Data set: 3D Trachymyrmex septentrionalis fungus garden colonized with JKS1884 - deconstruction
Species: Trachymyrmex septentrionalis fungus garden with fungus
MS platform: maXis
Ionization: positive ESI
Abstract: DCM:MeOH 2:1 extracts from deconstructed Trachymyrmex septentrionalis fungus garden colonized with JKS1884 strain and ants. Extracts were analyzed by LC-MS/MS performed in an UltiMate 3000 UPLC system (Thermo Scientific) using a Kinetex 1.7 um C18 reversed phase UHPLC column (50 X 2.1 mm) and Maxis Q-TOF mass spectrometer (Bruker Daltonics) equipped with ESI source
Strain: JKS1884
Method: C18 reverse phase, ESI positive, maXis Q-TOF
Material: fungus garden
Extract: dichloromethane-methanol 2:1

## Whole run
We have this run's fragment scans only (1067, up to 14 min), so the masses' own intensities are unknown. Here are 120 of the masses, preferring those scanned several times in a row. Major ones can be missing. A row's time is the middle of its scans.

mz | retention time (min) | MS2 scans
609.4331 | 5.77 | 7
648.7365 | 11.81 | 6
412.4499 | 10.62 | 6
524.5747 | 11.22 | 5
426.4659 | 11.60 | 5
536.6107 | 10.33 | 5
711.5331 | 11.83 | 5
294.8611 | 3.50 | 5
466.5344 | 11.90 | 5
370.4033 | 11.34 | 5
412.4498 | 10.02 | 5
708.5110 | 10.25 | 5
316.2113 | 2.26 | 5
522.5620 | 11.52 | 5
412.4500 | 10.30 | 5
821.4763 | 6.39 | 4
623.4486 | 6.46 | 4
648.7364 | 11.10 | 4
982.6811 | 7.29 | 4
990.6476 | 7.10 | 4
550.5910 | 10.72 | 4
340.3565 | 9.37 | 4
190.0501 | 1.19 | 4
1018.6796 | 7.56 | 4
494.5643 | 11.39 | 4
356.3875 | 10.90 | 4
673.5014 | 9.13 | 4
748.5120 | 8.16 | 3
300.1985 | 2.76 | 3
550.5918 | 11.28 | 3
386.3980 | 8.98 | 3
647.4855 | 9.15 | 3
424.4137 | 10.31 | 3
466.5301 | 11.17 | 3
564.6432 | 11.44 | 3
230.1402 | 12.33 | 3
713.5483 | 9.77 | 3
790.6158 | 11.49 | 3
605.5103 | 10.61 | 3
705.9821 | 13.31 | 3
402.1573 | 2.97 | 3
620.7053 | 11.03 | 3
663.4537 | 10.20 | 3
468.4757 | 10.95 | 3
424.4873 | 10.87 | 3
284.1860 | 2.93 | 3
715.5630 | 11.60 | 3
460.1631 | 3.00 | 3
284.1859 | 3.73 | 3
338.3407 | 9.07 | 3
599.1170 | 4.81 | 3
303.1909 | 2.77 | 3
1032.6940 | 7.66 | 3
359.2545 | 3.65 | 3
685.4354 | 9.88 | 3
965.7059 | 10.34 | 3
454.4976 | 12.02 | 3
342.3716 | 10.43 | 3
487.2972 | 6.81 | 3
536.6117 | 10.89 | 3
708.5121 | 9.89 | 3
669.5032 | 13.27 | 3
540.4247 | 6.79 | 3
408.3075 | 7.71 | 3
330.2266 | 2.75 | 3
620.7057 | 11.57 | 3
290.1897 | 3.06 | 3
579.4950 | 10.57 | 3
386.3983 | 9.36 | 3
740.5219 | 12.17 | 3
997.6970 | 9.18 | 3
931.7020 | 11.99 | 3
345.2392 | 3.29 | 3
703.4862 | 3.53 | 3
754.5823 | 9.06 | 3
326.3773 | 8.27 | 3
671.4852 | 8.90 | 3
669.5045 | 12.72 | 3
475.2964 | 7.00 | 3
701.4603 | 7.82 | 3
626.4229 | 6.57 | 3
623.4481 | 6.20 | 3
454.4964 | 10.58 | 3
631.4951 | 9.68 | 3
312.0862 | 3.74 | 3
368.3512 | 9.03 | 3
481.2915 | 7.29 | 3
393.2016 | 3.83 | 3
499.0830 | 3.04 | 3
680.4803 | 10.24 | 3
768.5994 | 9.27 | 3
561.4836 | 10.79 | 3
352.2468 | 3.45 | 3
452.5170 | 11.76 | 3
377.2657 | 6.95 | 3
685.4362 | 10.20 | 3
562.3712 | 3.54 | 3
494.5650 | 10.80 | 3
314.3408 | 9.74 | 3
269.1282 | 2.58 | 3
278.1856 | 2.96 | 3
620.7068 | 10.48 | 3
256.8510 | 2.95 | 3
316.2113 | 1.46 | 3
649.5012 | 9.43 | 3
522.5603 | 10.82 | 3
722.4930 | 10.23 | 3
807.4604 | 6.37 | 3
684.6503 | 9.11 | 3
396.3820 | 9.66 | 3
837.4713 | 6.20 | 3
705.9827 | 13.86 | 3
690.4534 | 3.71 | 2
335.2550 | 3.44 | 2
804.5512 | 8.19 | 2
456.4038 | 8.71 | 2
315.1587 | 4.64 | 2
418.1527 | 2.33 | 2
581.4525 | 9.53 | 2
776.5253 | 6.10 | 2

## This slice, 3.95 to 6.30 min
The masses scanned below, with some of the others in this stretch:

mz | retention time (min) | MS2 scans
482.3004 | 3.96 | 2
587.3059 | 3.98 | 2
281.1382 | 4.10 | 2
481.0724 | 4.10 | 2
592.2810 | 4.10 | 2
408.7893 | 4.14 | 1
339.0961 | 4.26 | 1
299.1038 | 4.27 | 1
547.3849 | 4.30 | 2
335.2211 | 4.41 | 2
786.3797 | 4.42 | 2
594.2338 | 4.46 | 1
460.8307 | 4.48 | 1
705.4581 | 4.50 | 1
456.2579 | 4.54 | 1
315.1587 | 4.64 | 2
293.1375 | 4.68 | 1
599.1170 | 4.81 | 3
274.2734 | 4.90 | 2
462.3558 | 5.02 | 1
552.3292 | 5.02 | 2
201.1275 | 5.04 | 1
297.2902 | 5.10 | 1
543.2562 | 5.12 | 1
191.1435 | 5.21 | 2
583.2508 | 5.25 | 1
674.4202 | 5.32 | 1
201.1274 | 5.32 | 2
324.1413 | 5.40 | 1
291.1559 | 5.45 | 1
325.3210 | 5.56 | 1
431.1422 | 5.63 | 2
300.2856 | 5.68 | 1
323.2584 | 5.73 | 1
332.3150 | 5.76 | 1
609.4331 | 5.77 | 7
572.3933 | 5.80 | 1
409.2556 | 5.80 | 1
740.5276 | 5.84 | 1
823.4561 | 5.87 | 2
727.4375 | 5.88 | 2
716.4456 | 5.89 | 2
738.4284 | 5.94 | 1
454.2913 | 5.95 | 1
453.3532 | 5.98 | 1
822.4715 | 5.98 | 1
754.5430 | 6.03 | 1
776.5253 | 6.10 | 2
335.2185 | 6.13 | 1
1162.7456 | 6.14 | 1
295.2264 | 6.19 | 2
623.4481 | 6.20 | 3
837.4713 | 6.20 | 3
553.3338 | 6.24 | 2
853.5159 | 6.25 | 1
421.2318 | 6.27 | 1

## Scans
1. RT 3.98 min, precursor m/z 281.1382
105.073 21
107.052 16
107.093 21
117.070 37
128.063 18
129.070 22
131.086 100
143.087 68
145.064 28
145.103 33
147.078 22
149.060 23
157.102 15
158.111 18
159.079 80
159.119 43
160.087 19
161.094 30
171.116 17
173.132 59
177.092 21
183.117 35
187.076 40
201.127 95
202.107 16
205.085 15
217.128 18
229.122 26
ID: Likely formula C15H20O5 ([M+H]+, ion C15H21O5+).
Peaks:
m/z 205.085 C12H13O3+ (C3H8O2 lost)
m/z 201.127 C14H17O+ (CH4O4 lost)
m/z 187.076 C12H11O2+
m/z 183.117 C14H15+
m/z 173.132 C13H17+
m/z 157.102 C12H13+
m/z 149.060 C9H9O2+
m/z 145.064 C10H9O+
m/z 143.087 C11H11+
m/z 131.086 C10H11+
m/z 129.070 C10H9+
m/z 128.063 C10H8+•
m/z 117.070 C9H9+

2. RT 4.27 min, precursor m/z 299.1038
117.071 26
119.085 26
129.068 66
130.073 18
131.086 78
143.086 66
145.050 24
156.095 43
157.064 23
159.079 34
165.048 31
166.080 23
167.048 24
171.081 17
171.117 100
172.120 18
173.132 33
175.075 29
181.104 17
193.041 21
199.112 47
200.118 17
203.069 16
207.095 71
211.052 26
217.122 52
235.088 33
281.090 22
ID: Ion formula probably C15H20ClO4+.
Peaks:
m/z 235.088 C14H16ClO+ (CH2O2 + H2O lost)
m/z 217.122 C14H17O2+ (CH3ClO2 lost)
m/z 211.052 C11H12ClO2+ (C4H8O2 lost)
m/z 207.095 C13H16Cl+ (C2H4O4 lost)
m/z 199.112 C14H15O+
m/z 193.041 C11H10ClO+
m/z 175.075 C11H11O2+
m/z 173.132 C13H17+
m/z 171.117 C13H15+
m/z 171.081 C12H11O+
m/z 167.048 C6H12ClO3+
m/z 157.064 C11H9O+
m/z 145.050 C6H9O4+
m/z 143.086 C11H11+
m/z 131.086 C10H11+
m/z 119.085 C9H11+
m/z 117.071 C9H9+

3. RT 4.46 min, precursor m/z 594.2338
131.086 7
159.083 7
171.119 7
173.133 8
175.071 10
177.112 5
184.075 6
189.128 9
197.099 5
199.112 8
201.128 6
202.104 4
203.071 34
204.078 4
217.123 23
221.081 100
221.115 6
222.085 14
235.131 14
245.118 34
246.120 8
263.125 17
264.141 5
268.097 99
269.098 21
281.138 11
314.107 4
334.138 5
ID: Small ions: 173.133 C13H17+, 131.086 C10H11+.

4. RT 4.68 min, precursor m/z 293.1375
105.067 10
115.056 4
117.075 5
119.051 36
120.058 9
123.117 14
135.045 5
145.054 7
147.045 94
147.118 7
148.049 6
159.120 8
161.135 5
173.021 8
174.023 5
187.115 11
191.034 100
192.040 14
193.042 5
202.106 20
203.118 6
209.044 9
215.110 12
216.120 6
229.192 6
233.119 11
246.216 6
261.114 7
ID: Likely formula C16H20O5 ([M+H]+, ion C16H21O5+).
Peaks:
m/z 261.114 C15H17O4+ (CH4O lost)
m/z 233.119 C14H17O3+ (C2H4O2 lost)
m/z 209.044 C10H9O5+ (C6H12 lost)
m/z 191.034 C10H7O4+
m/z 147.045 C9H7O2+
m/z 135.045 C8H7O2+
m/z 123.117 C9H15+

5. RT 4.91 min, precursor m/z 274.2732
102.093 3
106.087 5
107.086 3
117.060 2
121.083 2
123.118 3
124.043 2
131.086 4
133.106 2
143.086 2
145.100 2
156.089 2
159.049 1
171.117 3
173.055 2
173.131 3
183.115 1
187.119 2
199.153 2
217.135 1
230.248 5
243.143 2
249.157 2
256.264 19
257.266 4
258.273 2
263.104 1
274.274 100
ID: The ion is C16H36NO2+.
Peaks:
m/z 274.274 precursor
m/z 256.264 C16H34NO+ (H2O lost)
m/z 230.248 C14H32NO+ (C2H4O lost)
m/z 123.118 C9H15+
m/z 107.086 C8H11+
m/z 106.087 C4H12NO2+
Candidates for C16H32O2 [M+NH4]+, with the chance of each:
0.10 Palmitic acid, CCCCCCCCCCCCCCCC(=O)O
0.90 something else

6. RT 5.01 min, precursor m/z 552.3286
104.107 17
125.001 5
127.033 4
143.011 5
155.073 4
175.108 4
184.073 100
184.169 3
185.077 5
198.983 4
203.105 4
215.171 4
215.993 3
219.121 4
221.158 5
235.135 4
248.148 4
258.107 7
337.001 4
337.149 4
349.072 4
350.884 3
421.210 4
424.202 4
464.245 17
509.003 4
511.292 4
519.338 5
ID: The ion is C26H51NO9P+.
Peaks:
m/z 184.073 C5H15NO4P+
m/z 143.011 C2H8O5P+
m/z 125.001 C2H6O4P+
m/z 104.107 C5H14NO+

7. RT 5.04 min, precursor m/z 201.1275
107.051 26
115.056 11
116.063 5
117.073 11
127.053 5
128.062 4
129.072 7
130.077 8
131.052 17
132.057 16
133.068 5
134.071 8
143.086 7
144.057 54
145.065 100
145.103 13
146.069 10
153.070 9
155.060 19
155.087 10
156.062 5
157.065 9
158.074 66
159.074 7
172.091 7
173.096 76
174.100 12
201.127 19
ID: The ion is C14H17O+.
Peaks:
m/z 201.127 precursor
m/z 173.096 C12H13O+ (C2H4 lost)
m/z 158.074 C11H10O+•
m/z 157.065 C11H9O+ (C3H8 lost)
m/z 153.070 C12H9+
m/z 145.065 C10H9O+ (C4H8 lost)
m/z 144.057 C10H8O+•
m/z 143.086 C11H11+ (C3H6O lost)
m/z 132.057 C9H8O+•

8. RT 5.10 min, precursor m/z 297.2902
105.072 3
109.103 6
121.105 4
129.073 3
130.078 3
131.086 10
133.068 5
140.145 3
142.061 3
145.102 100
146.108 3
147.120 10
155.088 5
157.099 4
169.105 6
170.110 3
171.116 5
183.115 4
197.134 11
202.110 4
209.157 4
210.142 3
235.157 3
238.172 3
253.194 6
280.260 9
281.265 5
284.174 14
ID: A weak lead: FA 14:1 amide of putrescine, C18H36N2O, [M+H]+. A better scan would help confirm this.
Peaks:
m/z 145.102 C11H13+
m/z 131.086 C10H11+

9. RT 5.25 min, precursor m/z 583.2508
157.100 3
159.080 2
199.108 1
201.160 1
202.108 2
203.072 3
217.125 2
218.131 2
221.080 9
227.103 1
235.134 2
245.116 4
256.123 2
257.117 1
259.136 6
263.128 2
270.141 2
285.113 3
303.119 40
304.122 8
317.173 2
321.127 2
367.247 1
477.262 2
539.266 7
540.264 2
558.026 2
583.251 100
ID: The ion is C30H40NaO10+. Likely class: Prenol lipids.
Peaks:
m/z 583.251 precursor
m/z 477.262 C28H38NaO5+
m/z 317.173 C17H26NaO4+
m/z 303.119 C15H20NaO5+
m/z 285.113 C17H17O4+
m/z 263.128 C15H19O4+
m/z 245.116 C13H18NaO3+
m/z 235.134 C14H19O3+
m/z 159.080 C11H11O+

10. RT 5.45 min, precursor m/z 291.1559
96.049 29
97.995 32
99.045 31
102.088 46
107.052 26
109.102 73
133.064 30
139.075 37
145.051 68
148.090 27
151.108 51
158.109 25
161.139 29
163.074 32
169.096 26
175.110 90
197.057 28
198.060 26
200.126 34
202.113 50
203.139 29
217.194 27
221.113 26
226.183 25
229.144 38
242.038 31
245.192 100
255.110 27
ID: Small ions: 151.108 C5H15N2O3+, 109.102 C8H13+, 99.045 C5H7O2+.

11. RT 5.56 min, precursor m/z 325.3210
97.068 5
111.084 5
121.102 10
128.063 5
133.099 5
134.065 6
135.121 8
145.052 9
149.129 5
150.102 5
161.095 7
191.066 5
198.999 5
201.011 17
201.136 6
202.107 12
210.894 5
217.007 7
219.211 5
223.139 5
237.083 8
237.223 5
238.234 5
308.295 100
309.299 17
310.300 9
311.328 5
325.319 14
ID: Likely formula C20H40N2O ([M+H]+, ion C20H41N2O+).
Peaks:
m/z 325.319 precursor
m/z 308.295 C20H38NO+ (NH3 lost)
m/z 121.102 C9H13+

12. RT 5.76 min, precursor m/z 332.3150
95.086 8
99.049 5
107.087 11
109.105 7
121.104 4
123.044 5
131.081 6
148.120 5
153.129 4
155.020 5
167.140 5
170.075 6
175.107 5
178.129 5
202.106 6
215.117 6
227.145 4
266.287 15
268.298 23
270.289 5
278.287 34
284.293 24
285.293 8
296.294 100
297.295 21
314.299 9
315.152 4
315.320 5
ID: Ion formula probably C19H42NO3+. This spectrum alone may not be enough to confirm it.

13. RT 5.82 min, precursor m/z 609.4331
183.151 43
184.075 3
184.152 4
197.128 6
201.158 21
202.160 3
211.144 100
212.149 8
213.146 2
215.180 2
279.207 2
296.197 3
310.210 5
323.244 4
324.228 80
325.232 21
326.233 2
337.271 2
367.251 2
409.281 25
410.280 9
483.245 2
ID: Likely formula C31H56N6O6 ([M+H]+, ion C31H57N6O6+).
Peaks:
m/z 409.281 C21H37N4O4+
m/z 324.228 C17H30N3O3+
m/z 211.144 C11H19N2O2+
Candidates for C31H56N6O6 [M+H]+, with the chance of each:
0.13 CCC(C)C(NC(=O)C1CCCN1)C(=O)NC(CC(C)C)C(=O)NC(C)(C)C(=O)N1CCCC1C(=O)NC(CO)C(C)C
0.87 something else

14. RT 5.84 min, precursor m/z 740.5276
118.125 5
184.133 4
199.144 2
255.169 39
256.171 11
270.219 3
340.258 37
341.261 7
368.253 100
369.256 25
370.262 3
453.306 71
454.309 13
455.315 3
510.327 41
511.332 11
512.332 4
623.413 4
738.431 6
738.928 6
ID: Likely formula C37H69N7O8 ([M+H]+, ion C37H70N7O8+). Likely class: Polypeptides.
Peaks:
m/z 340.258 C13H34N5O5+
m/z 184.133 C10H18NO2+

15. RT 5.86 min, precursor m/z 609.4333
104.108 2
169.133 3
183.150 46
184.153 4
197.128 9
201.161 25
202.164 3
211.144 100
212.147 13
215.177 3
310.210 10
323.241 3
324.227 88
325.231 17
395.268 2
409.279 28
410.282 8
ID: Likely formula C31H56N6O6 ([M+H]+, ion C31H57N6O6+).
Peaks:
m/z 409.279 C16H37N6O6+
m/z 211.144 C11H19N2O2+
m/z 201.161 C10H21N2O2+
m/z 197.128 C10H17N2O2+
m/z 183.150 C10H19N2O+
Candidates for C31H56N6O6 [M+H]+, with the chance of each:
0.13 CCC(C)C(NC(=O)C1CCCN1)C(=O)NC(CC(C)C)C(=O)NC(C)(C)C(=O)N1CCCC1C(=O)NC(CO)C(C)C
0.87 something else

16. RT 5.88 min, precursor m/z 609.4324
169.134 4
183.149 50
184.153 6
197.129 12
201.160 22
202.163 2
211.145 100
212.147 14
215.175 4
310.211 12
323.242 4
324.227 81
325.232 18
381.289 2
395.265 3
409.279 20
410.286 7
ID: Likely formula C31H56N6O6 ([M+H]+, ion C31H57N6O6+).
Peaks:
m/z 409.279 C16H37N6O6+
m/z 323.242 C12H31N6O4+
m/z 211.145 C11H19N2O2+
m/z 201.160 C10H21N2O2+
m/z 197.129 C10H17N2O2+
m/z 183.149 C10H19N2O+
Candidates for C31H56N6O6 [M+H]+, with the chance of each:
0.13 CCC(C)C(NC(=O)C1CCCN1)C(=O)NC(CC(C)C)C(=O)NC(C)(C)C(=O)N1CCCC1C(=O)NC(CO)C(C)C
0.87 something else

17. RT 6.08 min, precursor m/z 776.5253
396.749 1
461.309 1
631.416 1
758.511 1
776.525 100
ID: Ion formula probably C38H71N7NaO8+. Likely class: Polypeptides. Another ion of the same compound would help confirm this.

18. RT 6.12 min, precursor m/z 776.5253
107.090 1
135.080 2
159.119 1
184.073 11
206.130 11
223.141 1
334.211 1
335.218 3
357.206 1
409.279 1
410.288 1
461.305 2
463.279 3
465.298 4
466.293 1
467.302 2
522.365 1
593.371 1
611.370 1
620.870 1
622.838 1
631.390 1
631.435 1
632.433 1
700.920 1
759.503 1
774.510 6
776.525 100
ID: Lipid: PC 36:7 (C44H74NO8P, [M+H]+). Only the total of carbons and double bonds is known.
Peaks:
m/z 776.525 precursor
m/z 632.433 C33H63NO8P+
m/z 611.370 C33H56O8P+
m/z 466.293 C22H45NO7P+
m/z 465.298 C23H46O7P+
m/z 461.305 C24H46O6P+
m/z 184.073 C5H15NO4P+
m/z 135.080 C9H11O+

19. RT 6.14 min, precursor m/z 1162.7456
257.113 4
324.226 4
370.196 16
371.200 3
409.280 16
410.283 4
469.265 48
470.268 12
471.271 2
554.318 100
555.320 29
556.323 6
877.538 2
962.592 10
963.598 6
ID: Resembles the [M+H]+ spectrum of Trichodermide D (CCC(C)C(NC(=O)C(CCC(N)=O)NC(=O)C(C)(C)NC(C)=O)C(=O)NC(C(=O)NC(C)(C)C(=O)N1CCCC1C(=O)NC(C(=O)NC(CC(C)C)C(=O)NC(C)(C)C(=O)N1CCCC1C(=O)NC(CO)C(C)C)C(C)CC)C(C)C, m/z 1161.7606); the precursor differs by +O -HN. Formula C57H99N11O14, [M+H]+. Likely change: NH replaced by O (such as amide to acid).
Peaks:
m/z 257.113 C11H17N2O5+

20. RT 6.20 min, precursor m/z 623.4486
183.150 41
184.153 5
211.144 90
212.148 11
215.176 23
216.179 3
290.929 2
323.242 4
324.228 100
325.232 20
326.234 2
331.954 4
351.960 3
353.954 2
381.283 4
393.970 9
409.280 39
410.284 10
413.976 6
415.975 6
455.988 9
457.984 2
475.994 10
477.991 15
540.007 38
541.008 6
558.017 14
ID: [M+H]+ of C32H58N6O6; a weak lead is CCC(C)C(NC(=O)C1CCCN1)C(=O)NC(CC(C)C)C(=O)NC(C)(C)C(=O)N1CCCC1C(=O)NC(CO)CC(C)C or something close to it.
Peaks:
m/z 409.280 C21H37N4O4+
m/z 324.228 C17H30N3O3+
m/z 215.176 C11H23N2O2+
m/z 211.144 C11H19N2O2+
m/z 183.150 C10H19N2O+
Candidates for C32H58N6O6 [M+H]+, with the chance of each:
0.20 CCC(C)C(NC(=O)C1CCCN1)C(=O)NC(CC(C)C)C(=O)NC(C)(C)C(=O)N1CCCC1C(=O)NC(CO)CC(C)C
0.80 something else

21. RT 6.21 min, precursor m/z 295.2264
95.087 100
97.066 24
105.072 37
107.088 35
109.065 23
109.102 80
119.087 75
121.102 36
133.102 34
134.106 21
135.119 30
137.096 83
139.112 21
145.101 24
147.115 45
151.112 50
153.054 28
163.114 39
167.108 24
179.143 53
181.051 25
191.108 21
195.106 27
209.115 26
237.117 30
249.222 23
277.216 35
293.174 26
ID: The ion is C18H31O3+.

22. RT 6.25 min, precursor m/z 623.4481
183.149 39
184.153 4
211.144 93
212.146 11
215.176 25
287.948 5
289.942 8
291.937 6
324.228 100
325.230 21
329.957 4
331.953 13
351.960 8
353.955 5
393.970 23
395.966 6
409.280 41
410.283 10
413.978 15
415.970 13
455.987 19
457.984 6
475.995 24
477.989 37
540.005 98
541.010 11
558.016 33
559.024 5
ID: [M+H]+ of C32H58N6O6; a weak lead is CCC(C)C(NC(=O)C1CCCN1)C(=O)NC(CC(C)C)C(=O)NC(C)(C)C(=O)N1CCCC1C(=O)NC(CO)CC(C)C or something close to it.

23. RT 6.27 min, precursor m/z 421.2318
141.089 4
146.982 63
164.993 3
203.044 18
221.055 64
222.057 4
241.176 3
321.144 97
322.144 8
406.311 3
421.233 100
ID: Likely formula C18H39O7P ([M+Na]+, ion C18H39NaO7P+). Likely class: Organic phosphoric acids and derivatives.
Peaks:
m/z 421.233 precursor
m/z 321.144 C12H27NaO6P+
m/z 221.055 C6H15NaO5P+
m/z 203.044 C6H13NaO4P+
m/z 146.982 C2H5NaO4P+
m/z 141.089 C6H14NaO2+
Candidates for C18H39O7P [M+Na]+, with the chance of each:
0.17 Tri(butoxyethyl)phosphate, CCCCOCCOP(=O)(OCCOCCCC)OCCOCCCC
0.83 something else

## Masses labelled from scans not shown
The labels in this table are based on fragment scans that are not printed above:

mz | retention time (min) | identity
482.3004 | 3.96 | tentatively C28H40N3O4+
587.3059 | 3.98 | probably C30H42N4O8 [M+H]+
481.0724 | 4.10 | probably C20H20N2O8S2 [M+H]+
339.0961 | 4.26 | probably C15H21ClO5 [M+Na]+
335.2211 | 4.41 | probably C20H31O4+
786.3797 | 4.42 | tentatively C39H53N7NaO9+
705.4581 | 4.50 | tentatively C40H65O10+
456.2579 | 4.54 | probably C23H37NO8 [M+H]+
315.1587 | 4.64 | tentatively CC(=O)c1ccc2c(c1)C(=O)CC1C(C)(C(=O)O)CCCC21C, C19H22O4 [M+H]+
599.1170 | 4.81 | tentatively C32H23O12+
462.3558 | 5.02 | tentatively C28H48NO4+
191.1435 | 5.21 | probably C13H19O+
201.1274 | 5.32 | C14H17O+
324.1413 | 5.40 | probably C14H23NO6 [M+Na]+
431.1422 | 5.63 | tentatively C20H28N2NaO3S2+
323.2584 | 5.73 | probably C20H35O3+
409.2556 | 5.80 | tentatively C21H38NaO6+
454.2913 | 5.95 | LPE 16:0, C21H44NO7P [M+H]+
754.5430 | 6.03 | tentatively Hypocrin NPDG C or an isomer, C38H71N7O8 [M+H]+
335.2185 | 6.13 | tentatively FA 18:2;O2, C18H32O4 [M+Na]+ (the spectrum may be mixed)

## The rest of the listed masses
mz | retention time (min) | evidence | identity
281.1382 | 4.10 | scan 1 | probably C15H20O5 [M+H]+
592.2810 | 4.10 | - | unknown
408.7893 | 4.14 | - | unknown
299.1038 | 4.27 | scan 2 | tentatively C15H20ClO4+
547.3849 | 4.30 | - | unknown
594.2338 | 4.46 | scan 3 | unknown
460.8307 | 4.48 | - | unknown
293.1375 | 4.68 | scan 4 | probably C16H20O5 [M+H]+
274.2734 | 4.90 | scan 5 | C16H36NO2+
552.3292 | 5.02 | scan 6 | C26H51NO9P+
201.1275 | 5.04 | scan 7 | C14H17O+
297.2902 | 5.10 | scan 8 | tentatively FA 14:1 amide of putrescine, C18H36N2O [M+H]+
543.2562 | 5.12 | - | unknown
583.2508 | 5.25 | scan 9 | C30H40NaO10+
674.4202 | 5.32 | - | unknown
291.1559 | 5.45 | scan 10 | unknown
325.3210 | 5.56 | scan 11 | probably C20H40N2O [M+H]+
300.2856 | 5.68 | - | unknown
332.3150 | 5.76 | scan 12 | tentatively C19H42NO3+
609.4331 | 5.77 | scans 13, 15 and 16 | probably C31H56N6O6 [M+H]+
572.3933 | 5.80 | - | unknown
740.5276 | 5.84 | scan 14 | probably C37H69N7O8 [M+H]+
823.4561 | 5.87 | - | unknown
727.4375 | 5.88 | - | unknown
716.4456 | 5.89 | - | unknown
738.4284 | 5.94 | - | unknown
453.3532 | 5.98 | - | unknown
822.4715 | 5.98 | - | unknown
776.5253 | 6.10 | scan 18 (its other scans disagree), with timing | PC 36:7, C44H74NO8P [M+H]+, though it may just be [M+Na]+ of the molecule that gives 754.5430 (tentatively Hypocrin NPDG C or an isomer)
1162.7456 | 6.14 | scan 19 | probably C57H99N11O14 [M+H]+
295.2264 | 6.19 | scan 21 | probably C18H31O3+
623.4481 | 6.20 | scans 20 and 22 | tentatively CCC(C)C(NC(=O)C1CCCN1)C(=O)NC(CC(C)C)C(=O)NC(C)(C)C(=O)N1CCCC1C(=O)NC(CO)CC(C)C or an isomer, C32H58N6O6 [M+H]+
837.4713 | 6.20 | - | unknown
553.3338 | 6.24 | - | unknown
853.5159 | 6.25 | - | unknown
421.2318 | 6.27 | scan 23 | probably C18H39O7P [M+Na]+